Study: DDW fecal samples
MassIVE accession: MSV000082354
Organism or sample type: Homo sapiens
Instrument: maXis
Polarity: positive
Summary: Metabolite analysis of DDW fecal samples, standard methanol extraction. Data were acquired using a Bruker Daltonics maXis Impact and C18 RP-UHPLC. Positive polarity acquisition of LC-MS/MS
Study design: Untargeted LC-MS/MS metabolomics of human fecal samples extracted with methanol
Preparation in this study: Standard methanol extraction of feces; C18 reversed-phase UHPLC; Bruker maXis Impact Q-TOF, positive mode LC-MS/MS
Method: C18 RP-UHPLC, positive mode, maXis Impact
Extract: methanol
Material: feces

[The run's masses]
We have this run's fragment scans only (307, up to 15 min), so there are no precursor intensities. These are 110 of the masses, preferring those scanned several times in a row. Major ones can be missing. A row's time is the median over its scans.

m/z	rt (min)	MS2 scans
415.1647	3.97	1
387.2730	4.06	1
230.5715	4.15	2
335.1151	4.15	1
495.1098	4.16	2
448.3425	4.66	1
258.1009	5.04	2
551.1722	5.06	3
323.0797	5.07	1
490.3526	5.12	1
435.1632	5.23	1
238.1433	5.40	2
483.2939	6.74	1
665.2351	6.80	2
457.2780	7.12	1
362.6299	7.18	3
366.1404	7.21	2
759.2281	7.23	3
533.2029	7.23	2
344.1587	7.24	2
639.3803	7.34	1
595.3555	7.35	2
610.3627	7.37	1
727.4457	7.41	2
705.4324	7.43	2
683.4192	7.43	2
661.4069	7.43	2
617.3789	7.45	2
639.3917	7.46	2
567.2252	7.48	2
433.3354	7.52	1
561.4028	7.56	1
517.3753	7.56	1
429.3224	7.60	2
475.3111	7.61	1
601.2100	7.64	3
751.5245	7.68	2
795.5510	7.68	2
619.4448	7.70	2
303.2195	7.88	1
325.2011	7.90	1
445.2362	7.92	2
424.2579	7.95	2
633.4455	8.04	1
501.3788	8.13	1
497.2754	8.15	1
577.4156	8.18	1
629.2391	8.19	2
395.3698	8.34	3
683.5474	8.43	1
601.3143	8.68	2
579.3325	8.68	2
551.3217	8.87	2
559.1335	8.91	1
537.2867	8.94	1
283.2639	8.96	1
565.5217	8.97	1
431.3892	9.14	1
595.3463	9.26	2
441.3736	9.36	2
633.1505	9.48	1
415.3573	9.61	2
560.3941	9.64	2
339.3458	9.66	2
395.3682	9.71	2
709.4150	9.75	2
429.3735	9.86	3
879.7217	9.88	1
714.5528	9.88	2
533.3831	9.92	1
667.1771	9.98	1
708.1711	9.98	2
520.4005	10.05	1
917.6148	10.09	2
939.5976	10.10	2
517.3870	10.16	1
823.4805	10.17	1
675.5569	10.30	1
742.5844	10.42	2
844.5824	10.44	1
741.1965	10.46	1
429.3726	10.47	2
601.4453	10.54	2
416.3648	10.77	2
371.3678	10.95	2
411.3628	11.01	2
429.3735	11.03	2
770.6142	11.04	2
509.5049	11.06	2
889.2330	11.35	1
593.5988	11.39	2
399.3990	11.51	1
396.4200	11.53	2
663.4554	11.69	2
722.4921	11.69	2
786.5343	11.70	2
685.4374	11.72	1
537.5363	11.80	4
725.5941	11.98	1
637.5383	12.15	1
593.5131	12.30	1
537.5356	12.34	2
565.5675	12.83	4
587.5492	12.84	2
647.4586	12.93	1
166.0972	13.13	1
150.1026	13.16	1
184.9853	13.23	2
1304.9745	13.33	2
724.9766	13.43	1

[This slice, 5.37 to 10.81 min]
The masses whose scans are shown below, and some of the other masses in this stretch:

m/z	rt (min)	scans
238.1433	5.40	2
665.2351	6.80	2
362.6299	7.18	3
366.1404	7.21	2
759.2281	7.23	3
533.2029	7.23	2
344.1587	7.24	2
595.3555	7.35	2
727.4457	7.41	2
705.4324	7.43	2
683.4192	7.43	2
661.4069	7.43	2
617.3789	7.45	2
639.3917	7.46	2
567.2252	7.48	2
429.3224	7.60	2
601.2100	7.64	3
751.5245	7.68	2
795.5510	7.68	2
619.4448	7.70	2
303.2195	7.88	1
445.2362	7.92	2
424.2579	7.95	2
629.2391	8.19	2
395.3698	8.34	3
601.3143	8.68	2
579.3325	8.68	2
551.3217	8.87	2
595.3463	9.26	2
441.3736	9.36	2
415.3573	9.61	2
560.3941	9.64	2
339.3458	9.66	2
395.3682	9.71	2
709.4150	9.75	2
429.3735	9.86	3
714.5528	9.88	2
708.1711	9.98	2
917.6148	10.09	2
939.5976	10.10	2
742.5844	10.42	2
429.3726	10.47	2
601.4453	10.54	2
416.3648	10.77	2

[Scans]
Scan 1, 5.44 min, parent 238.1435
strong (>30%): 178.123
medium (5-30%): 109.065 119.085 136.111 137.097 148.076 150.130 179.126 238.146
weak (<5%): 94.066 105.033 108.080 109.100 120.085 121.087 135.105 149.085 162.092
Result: C13H20NO3+; most likely C13H19NO3 as [M+H]+. No structure assigned. (p = 0.86).
Annotated peaks:
- m/z 105.033 C7H5O+
- m/z 108.080 C7H10N+
- m/z 109.065 C7H9O+
- m/z 119.085 C9H11+
- m/z 136.111 C9H14N+
- m/z 137.097 C9H13O+
- m/z 148.076 C9H10NO+ loss of C4H10O2
- m/z 178.123 C11H16NO+ loss of C2H4O2
- m/z 238.146 C13H20NO3+ precursor

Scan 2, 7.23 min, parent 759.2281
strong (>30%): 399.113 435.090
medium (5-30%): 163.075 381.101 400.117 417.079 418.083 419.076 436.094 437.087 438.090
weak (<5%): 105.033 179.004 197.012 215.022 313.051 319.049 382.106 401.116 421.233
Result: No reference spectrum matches. Candidate ion formulas, none certain: C32H43N2O17S+, score 0.10.

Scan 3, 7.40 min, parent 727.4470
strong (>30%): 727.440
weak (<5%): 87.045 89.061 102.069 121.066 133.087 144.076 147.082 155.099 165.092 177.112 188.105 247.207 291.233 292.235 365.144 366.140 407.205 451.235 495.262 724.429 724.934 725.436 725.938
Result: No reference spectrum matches. Formula: undetermined. Low-mass fragments fit 165.092 C10H13O2+, 144.076 C5H10N3O2+, 133.087 C6H13O3+, 89.061 C4H9O2+, 87.045 C4H7O2+. Possible markers: 133.087 (polyethylene glycol unit), 89.061 (polyethylene glycol unit).

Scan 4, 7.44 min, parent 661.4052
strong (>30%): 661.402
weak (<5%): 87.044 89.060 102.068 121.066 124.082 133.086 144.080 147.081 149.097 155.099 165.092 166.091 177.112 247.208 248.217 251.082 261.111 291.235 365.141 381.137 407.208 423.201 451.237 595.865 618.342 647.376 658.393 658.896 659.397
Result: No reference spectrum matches. Formula: undetermined. Low-mass fragments fit 149.097 C10H13O+, 133.086 C6H13O3+, 89.060 C4H9O2+, 87.044 C4H7O2+. Possible markers: 133.086 (polyethylene glycol unit), 89.060 (polyethylene glycol unit).

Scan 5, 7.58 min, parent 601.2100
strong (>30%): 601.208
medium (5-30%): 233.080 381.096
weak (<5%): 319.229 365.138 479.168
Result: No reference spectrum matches. Candidate ion formulas, none certain: C34H33O10+, score 0.14.

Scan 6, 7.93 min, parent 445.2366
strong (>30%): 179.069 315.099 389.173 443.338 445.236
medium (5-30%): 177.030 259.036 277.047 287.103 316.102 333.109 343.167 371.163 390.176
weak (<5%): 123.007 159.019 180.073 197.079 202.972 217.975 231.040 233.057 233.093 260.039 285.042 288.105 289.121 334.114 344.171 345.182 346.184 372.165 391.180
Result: Composition C20H39NaO7P+; not identified further.

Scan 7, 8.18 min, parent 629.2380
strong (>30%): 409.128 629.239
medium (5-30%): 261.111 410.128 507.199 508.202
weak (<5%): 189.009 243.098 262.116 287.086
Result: Tentative composition C34H38NaO10+. (p = 0.65).
Annotated peaks:
- m/z 243.098 C13H16NaO3+
- m/z 629.239 C34H38NaO10+ precursor

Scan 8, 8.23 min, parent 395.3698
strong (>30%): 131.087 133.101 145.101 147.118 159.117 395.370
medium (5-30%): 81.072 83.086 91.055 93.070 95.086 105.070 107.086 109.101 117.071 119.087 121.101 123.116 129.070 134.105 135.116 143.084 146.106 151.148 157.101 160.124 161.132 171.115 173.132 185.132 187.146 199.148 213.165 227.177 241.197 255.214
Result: Tentative composition C29H47+. (p = 0.88).
Annotated peaks:
- m/z 83.086 C6H11+
- m/z 91.055 C7H7+
- m/z 93.070 C7H9+
- m/z 95.086 C7H11+
- m/z 105.070 C8H9+
- m/z 107.086 C8H11+
- m/z 109.101 C8H13+
- m/z 121.101 C9H13+
- m/z 123.116 C9H15+
- m/z 129.070 C10H9+
- m/z 131.087 C10H11+
- m/z 133.101 C10H13+
- m/z 135.116 C10H15+
- m/z 145.101 C11H13+
- m/z 151.148 C11H19+
- m/z 157.101 C12H13+
- m/z 159.117 C12H15+
- m/z 161.132 C12H17+
- m/z 173.132 C13H17+
- m/z 185.132 C14H17+
- m/z 199.148 C15H19+
- m/z 213.165 C16H21+
- m/z 241.197 C18H25+
- m/z 395.370 C29H47+ precursor
Candidates, with the chance of each:
- Ikshusterol, CCC(CCC(C)C1CCC2C3C(O)C=C4CC(O)CCC4(C)C3CCC12C)C(C)C as [M+H-2H2O]+ 0.19
- Stigmast-4-ene-3,6-diol, CCC(CCC(C)C1CCC2C3CC(O)C4=CC(O)CCC4(C)C3CCC12C)C(C)C as [M+H-2H2O]+ 0.04
- CCC(CCC(C)C1CCC2C3C=CC4=CC=CCC4(C)C3CCC12C)C(C)C as [M+H]+ 0.04
- other 0.73

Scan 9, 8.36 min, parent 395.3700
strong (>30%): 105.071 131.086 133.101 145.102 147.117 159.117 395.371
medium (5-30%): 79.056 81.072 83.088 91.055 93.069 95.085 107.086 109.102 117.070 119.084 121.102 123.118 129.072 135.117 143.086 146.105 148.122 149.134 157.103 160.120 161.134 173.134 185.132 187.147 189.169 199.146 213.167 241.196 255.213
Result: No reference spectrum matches. Candidate ion formulas, none certain: C29H47+, score 0.43. Low-mass fragments fit 173.134 C13H17+, 161.134 C12H17+, 159.117 C12H15+, 147.117 C11H15+, 145.102 C11H13+, 143.086 C11H11+, 135.117 C10H15+, 133.101 C10H13+, 131.086 C10H11+, 123.118 C9H15+, 121.102 C9H13+, 117.070 C9H9+, 109.102 C8H13+, 107.086 C8H11+, 105.071 C8H9+, 95.085 C7H11+.

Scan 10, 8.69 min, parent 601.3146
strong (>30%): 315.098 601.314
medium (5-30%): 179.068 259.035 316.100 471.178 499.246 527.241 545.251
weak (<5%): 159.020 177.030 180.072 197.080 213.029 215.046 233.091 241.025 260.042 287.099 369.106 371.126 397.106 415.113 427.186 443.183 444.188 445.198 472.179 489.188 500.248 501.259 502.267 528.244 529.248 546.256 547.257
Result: C28H51NaO10P+; most likely C28H51O10P as [M+Na]+. No structure assigned. (p = 0.85).
Annotated peaks:
- m/z 177.030 C4H11NaO4P+
- m/z 179.068 C8H12NaO3+
- m/z 427.186 C19H33NaO7P+
- m/z 443.183 C19H33NaO8P+
- m/z 471.178 C20H33NaO9P+
- m/z 527.241 C24H41NaO9P+ loss of C4H10O
- m/z 545.251 C24H43NaO10P+ loss of C4H8
- m/z 601.314 C28H51NaO10P+ precursor

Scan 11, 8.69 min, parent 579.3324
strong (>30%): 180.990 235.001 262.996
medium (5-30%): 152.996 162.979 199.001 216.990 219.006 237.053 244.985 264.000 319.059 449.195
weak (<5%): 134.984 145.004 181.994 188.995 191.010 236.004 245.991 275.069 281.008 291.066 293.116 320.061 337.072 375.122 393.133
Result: Elutes with scan 10, and the two masses fit one molecule, C28H51O10P, as [M+Na]+ there and [M+H]+ here. So this ion is probably C28H52O10P+.
Annotated peaks:
- m/z 152.996 C3H6O5P+
- m/z 162.979 C4H4O5P+
- m/z 180.990 C4H6O6P+
- m/z 199.001 C4H8O7P+
- m/z 216.990 C7H6O6P+
- m/z 237.053 C8H14O6P+
- m/z 244.985 C8H6O7P+
- m/z 393.133 C16H26O9P+
- m/z 449.195 C20H34O9P+

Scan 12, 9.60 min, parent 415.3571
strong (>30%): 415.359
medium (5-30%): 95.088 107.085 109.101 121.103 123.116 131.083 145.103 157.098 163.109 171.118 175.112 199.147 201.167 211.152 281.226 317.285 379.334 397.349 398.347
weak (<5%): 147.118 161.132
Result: C28H47O2+; most likely C28H46O2 as [M+H]+. No structure assigned. (p = 0.72).
Annotated peaks:
- m/z 107.085 C8H11+
- m/z 109.101 C8H13+
- m/z 123.116 C9H15+
- m/z 147.118 C11H15+
- m/z 161.132 C12H17+
- m/z 171.118 C13H15+
- m/z 175.112 C12H15O+
- m/z 199.147 C15H19+
- m/z 317.285 C22H37O+ loss of C6H10O
- m/z 379.334 C28H43+ loss of 2 H2O
- m/z 397.349 C28H45O+ loss of H2O
- m/z 415.359 C28H47O2+ precursor
Candidates for C28H46O2 [M+H]+, with the chance of each:
- CC(C)=C(C)CCC(C)C1C(O)CC2C3CC=C4CC(O)CCC4(C)C3CCC21C 0.13
- C=C1C(O)CC(=CC=C2CCCC3(C)C2CCC3C(C)CCCC(C)(C)C)CC1O 0.05
- CC(C)CCCC(C)C1CCC2C3=CC=C4CC(O)C(C)C(O)C4(C)C3CCC21C 0.04
- other 0.78

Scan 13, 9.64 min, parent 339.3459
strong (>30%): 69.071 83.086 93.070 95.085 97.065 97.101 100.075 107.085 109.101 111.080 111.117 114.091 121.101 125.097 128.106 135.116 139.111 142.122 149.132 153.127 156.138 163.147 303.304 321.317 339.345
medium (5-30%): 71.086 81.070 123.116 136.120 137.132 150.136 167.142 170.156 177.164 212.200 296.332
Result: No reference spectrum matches. Formula: undetermined. Low-mass fragments fit 135.116 C10H15+, 125.097 C8H13O+, 123.116 C9H15+, 121.101 C9H13+, 111.117 C8H15+, 109.101 C8H13+, 107.085 C8H11+, 97.101 C7H13+, 95.085 C7H11+, 93.070 C7H9+, 83.086 C6H11+, 81.070 C6H9+, 71.086 C5H11+.

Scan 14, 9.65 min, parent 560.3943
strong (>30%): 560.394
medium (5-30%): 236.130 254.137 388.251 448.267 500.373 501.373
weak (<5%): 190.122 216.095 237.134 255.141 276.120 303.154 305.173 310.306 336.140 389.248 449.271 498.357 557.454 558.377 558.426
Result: C31H55NNaO6+; most likely C31H55NO6 as [M+Na]+. No structure assigned. (p = 0.82).
Annotated peaks:
- m/z 190.122 C12H16NO+
- m/z 254.137 C11H21NNaO4+
- m/z 276.120 C13H19NNaO4+
- m/z 336.140 C15H23NNaO6+
- m/z 448.267 C23H39NNaO6+
- m/z 560.394 C31H55NNaO6+ precursor

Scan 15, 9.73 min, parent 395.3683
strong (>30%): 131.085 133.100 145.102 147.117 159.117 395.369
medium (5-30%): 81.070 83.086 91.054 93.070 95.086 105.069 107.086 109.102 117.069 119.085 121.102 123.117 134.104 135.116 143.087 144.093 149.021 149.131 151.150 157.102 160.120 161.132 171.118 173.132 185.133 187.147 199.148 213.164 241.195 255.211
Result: Tentative composition C29H47+. (p = 0.88).
Annotated peaks:
- m/z 81.070 C6H9+
- m/z 83.086 C6H11+
- m/z 91.054 C7H7+
- m/z 93.070 C7H9+
- m/z 95.086 C7H11+
- m/z 107.086 C8H11+
- m/z 109.102 C8H13+
- m/z 117.069 C9H9+
- m/z 119.085 C9H11+
- m/z 121.102 C9H13+
- m/z 123.117 C9H15+
- m/z 131.085 C10H11+
- m/z 133.100 C10H13+
- m/z 135.116 C10H15+
- m/z 145.102 C11H13+
- m/z 147.117 C11H15+
- m/z 149.131 C11H17+
- m/z 157.102 C12H13+
- m/z 159.117 C12H15+
- m/z 161.132 C12H17+
- m/z 171.118 C13H15+
- m/z 173.132 C13H17+
- m/z 185.133 C14H17+
- m/z 187.147 C14H19+
- m/z 199.148 C15H19+
- m/z 213.164 C16H21+
- m/z 241.195 C18H25+
- m/z 255.211 C19H27+
- m/z 395.369 C29H47+ precursor
Candidates, with the chance of each:
- Ikshusterol, CCC(CCC(C)C1CCC2C3C(O)C=C4CC(O)CCC4(C)C3CCC12C)C(C)C as [M+H-2H2O]+ 0.19
- Stigmast-4-ene-3,6-diol, CCC(CCC(C)C1CCC2C3CC(O)C4=CC(O)CCC4(C)C3CCC12C)C(C)C as [M+H-2H2O]+ 0.04
- CCC(CCC(C)C1CCC2C3C=CC4=CC=CCC4(C)C3CCC12C)C(C)C as [M+H]+ 0.04
- other 0.73

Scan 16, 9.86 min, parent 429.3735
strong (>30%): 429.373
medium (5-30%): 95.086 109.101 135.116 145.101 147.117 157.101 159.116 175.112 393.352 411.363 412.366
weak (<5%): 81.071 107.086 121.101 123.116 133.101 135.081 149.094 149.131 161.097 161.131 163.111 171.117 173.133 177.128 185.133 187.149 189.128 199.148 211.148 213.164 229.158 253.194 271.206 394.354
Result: [M+H]+ of C29H48O2; a weak lead is CCC(CCC(C)C1CCC2C3C(=O)C=C4CC(O)CCC4(C)C3CCC12C)C(C)C or something close to it. (p = 0.51). Likely class: Steroids and steroid derivatives.
Annotated peaks:
- m/z 81.071 C6H9+
- m/z 95.086 C7H11+
- m/z 107.086 C8H11+
- m/z 109.101 C8H13+
- m/z 121.101 C9H13+
- m/z 123.116 C9H15+
- m/z 133.101 C10H13+
- m/z 135.081 C9H11O+
- m/z 135.116 C10H15+
- m/z 145.101 C11H13+
- m/z 147.117 C11H15+
- m/z 157.101 C12H13+
- m/z 159.116 C12H15+
- m/z 161.097 C11H13O+
- m/z 163.111 C11H15O+
- m/z 171.117 C13H15+
- m/z 173.133 C13H17+
- m/z 175.112 C12H15O+
- m/z 177.128 C12H17O+
- m/z 185.133 C14H17+
- m/z 187.149 C14H19+
- m/z 189.128 C13H17O+
- m/z 199.148 C15H19+
- m/z 211.148 C16H19+
- m/z 213.164 C16H21+
- m/z 229.158 C16H21O+
- m/z 271.206 C19H27O+
- m/z 393.352 C29H45+ loss of 2 H2O
- m/z 411.363 C29H47O+ loss of H2O
- m/z 429.373 C29H49O2+ precursor
Candidates for C29H48O2 [M+H]+, with the chance of each:
- CCC(CCC(C)C1CCC2C3C(=O)C=C4CC(O)CCC4(C)C3CCC12C)C(C)C 0.24
- 6alpha-hydroxystigmast-4-en-3-one, CCC(CCC(C)C1CCC2C3CC(O)C4=CC(=O)CCC4(C)C3CCC12C)C(C)C 0.10
- CCC(CCC(C)C1CCC2C3C(C=O)=C4CC(O)CCC4(C)C3CCC12C)C(C)C 0.05
- other 0.61

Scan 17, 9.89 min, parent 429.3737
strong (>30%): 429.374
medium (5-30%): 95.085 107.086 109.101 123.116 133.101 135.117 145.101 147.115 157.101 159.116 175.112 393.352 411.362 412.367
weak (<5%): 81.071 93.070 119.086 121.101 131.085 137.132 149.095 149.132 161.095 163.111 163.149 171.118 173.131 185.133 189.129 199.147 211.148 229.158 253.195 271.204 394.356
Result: [M+H]+ of C29H48O2; a weak lead is CCC(CCC(C)C1CCC2C3C(=O)C=C4CC(O)CCC4(C)C3CCC12C)C(C)C or something close to it. (p = 0.51).
Annotated peaks:
- m/z 81.071 C6H9+
- m/z 93.070 C7H9+
- m/z 95.085 C7H11+
- m/z 107.086 C8H11+
- m/z 109.101 C8H13+
- m/z 119.086 C9H11+
- m/z 121.101 C9H13+
- m/z 123.116 C9H15+
- m/z 131.085 C10H11+
- m/z 133.101 C10H13+
- m/z 135.117 C10H15+
- m/z 137.132 C10H17+
- m/z 145.101 C11H13+
- m/z 149.132 C11H17+
- m/z 157.101 C12H13+
- m/z 159.116 C12H15+
- m/z 163.111 C11H15O+
- m/z 163.149 C12H19+
- m/z 171.118 C13H15+
- m/z 175.112 C12H15O+
- m/z 185.133 C14H17+
- m/z 189.129 C13H17O+
- m/z 199.147 C15H19+
- m/z 211.148 C16H19+
- m/z 229.158 C16H21O+
- m/z 271.204 C19H27O+
- m/z 393.352 C29H45+ loss of 2 H2O
- m/z 411.362 C29H47O+ loss of H2O
- m/z 429.374 C29H49O2+ precursor
Candidates for C29H48O2 [M+H]+, with the chance of each:
- CCC(CCC(C)C1CCC2C3C(=O)C=C4CC(O)CCC4(C)C3CCC12C)C(C)C 0.24
- 6alpha-hydroxystigmast-4-en-3-one, CCC(CCC(C)C1CCC2C3CC(O)C4=CC(=O)CCC4(C)C3CCC12C)C(C)C 0.10
- CCC(CCC(C)C1CCC2C3C(C=O)=C4CC(O)CCC4(C)C3CCC12C)C(C)C 0.05
- other 0.61

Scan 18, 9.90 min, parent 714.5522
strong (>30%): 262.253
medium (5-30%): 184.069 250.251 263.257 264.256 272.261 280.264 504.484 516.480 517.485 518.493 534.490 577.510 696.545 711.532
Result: Tentatively the lipid HexCer 34:2;O3 (C40H75NO9, [M+H]+). (p = 0.52).
Annotated peaks:
- m/z 262.253 C18H32N+
- m/z 280.264 C18H34NO+
- m/z 516.480 C34H62NO2+
- m/z 518.493 C34H64NO2+
- m/z 534.490 C34H64NO3+
- m/z 696.545 C40H74NO8+ loss of H2O

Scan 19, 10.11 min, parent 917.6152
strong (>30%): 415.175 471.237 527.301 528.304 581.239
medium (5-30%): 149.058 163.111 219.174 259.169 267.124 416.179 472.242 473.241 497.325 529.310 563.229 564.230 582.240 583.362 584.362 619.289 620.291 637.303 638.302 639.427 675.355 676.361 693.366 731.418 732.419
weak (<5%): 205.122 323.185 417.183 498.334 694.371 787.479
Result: [M+H]+ of C56H84O10; best candidate, uncertain: CC(C)(C)c1cc(CCC(=O)OCC(CO)(COC(=O)CCc2cc(C(C)(C)C)c(O)c(C(C)(C)C)c2)COC(=O)CCc2cc(C(C)(C)C)c(O)c(C(C)(C)C)c2)cc(C(C)(C)C)c1O. A better scan would help confirm this. (p = 0.60).
Annotated peaks:
- m/z 163.111 C11H15O+
- m/z 205.122 C13H17O2+
- m/z 219.174 C15H23O+
- m/z 259.169 C17H23O2+
- m/z 267.124 C14H19O5+
- m/z 415.175 C23H27O7+
- m/z 471.237 C27H35O7+
- m/z 497.325 C31H45O5+
- m/z 527.301 C31H43O7+
- m/z 563.229 C32H35O9+
- m/z 581.239 C32H37O10+
- m/z 583.362 C35H51O7+
- m/z 619.289 C36H43O9+
- m/z 637.303 C36H45O10+
- m/z 639.427 C39H59O7+
- m/z 675.355 C40H51O9+
- m/z 693.366 C40H53O10+
- m/z 731.418 C44H59O9+
- m/z 732.419 C44H60O9+•
Candidates for C56H84O10 [M+H]+, with the chance of each:
- CC(C)(C)c1cc(CCC(=O)OCC(CO)(COC(=O)CCc2cc(C(C)(C)C)c(O)c(C(C)(C)C)c2)COC(=O)CCc2cc(C(C)(C)C)c(O)c(C(C)(C)C)c2)cc(C(C)(C)C)c1O 0.60
- other 0.40

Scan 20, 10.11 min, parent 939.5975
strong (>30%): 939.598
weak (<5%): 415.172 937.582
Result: Appears at about the same time as scan 19, and the two masses fit one molecule, C56H84O10, as [M+H]+ there and [M+Na]+ here. So this ion is probably C56H84NaO10+.

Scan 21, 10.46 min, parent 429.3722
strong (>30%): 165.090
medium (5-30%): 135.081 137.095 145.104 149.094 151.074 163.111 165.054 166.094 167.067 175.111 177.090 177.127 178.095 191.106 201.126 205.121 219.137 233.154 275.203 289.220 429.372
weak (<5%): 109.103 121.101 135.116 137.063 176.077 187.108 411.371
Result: Tentative composition C29H49O2+. (p = 0.58).
Annotated peaks:
- m/z 121.101 C9H13+
- m/z 135.081 C9H11O+
- m/z 135.116 C10H15+
- m/z 163.111 C11H15O+
- m/z 165.090 C10H13O2+
- m/z 175.111 C12H15O+
- m/z 177.090 C11H13O2+
- m/z 177.127 C12H17O+
- m/z 191.106 C12H15O2+
- m/z 205.121 C13H17O2+
- m/z 219.137 C14H19O2+
- m/z 233.154 C15H21O2+
- m/z 429.372 C29H49O2+ precursor

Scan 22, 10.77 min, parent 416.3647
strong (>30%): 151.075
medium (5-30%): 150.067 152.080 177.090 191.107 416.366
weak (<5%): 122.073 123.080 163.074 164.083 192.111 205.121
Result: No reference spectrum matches. Candidate ion formulas, none certain: C26H46N3O+, score 0.16.

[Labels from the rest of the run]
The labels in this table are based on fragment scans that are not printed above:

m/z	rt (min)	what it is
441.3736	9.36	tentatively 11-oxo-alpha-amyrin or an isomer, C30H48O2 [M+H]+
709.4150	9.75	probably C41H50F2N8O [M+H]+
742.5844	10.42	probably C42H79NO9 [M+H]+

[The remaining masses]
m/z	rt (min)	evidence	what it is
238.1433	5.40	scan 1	probably C13H19NO3 [M+H]+
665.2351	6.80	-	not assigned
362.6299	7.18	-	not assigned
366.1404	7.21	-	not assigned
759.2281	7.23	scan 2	not assigned
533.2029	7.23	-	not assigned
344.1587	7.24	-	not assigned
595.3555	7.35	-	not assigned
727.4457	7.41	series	likely an ethoxylated polymer, in a series 44.026 Da apart in neutral mass
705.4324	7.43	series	likely an ethoxylated polymer, in a series 44.026 Da apart in neutral mass
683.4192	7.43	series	likely an ethoxylated polymer, in a series 44.026 Da apart in neutral mass
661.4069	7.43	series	likely an ethoxylated polymer, in a series 44.026 Da apart in neutral mass
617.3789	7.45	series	likely an ethoxylated polymer, in a series 44.026 Da apart in neutral mass
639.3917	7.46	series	likely an ethoxylated polymer, in a series 44.026 Da apart in neutral mass
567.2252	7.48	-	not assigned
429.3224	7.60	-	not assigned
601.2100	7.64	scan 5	not assigned
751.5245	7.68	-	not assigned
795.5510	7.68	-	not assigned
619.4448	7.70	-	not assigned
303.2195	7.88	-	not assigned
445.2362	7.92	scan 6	probably C20H39NaO7P+
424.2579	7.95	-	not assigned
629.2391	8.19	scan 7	tentatively C34H38NaO10+
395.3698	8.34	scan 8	tentatively C29H47+
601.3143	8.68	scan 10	probably C28H51O10P [M+Na]+
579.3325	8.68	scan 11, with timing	probably [M+H]+ of the molecule that gives 601.3143 (C28H51O10P)
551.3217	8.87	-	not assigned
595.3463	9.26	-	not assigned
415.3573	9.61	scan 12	probably C28H46O2 [M+H]+
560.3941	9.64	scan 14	probably C31H55NO6 [M+Na]+
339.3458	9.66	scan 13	not assigned
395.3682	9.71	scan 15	tentatively C29H47+
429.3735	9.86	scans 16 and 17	tentatively CCC(CCC(C)C1CCC2C3C(=O)C=C4CC(O)CCC4(C)C3CCC12C)C(C)C or an isomer, C29H48O2 [M+H]+
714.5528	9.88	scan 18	tentatively HexCer 34:2;O3, C40H75NO9 [M+H]+
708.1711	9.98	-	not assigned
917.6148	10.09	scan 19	tentatively CC(C)(C)c1cc(CCC(=O)OCC(CO)(COC(=O)CCc2cc(C(C)(C)C)c(O)c(C(C)(C)C)c2)COC(=O)CCc2cc(C(C)(C)C)c(O)c(C(C)(C)C)c2)cc(C(C)(C)C)c1O, C56H84O10 [M+H]+, usually a lab contaminant
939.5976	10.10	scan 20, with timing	probably [M+Na]+ of the molecule that gives 917.6148 (C56H84O10), usually a lab contaminant
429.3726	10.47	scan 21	tentatively C29H49O2+
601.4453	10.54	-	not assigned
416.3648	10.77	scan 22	not assigned

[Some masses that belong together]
- At 8.68 min, 2 masses probably come from one molecule, C28H51O10P: 601.3143 [M+Na]+ and 579.3325 [M+H]+.
- At 10.09 min, 2 masses probably come from one molecule, tentatively CC(C)(C)c1cc(CCC(=O)OCC(CO)(COC(=O)CCc2cc(C(C)(C)C)c(O)c(C(C)(C)C)c2)COC(=O)CCc2cc(C(C)(C)C)c(O)c(C(C)(C)C)c2)cc(C(C)(C)C)c1O (C56H84O10), usually a lab contaminant: 917.6148 [M+H]+ and 939.5976 [M+Na]+.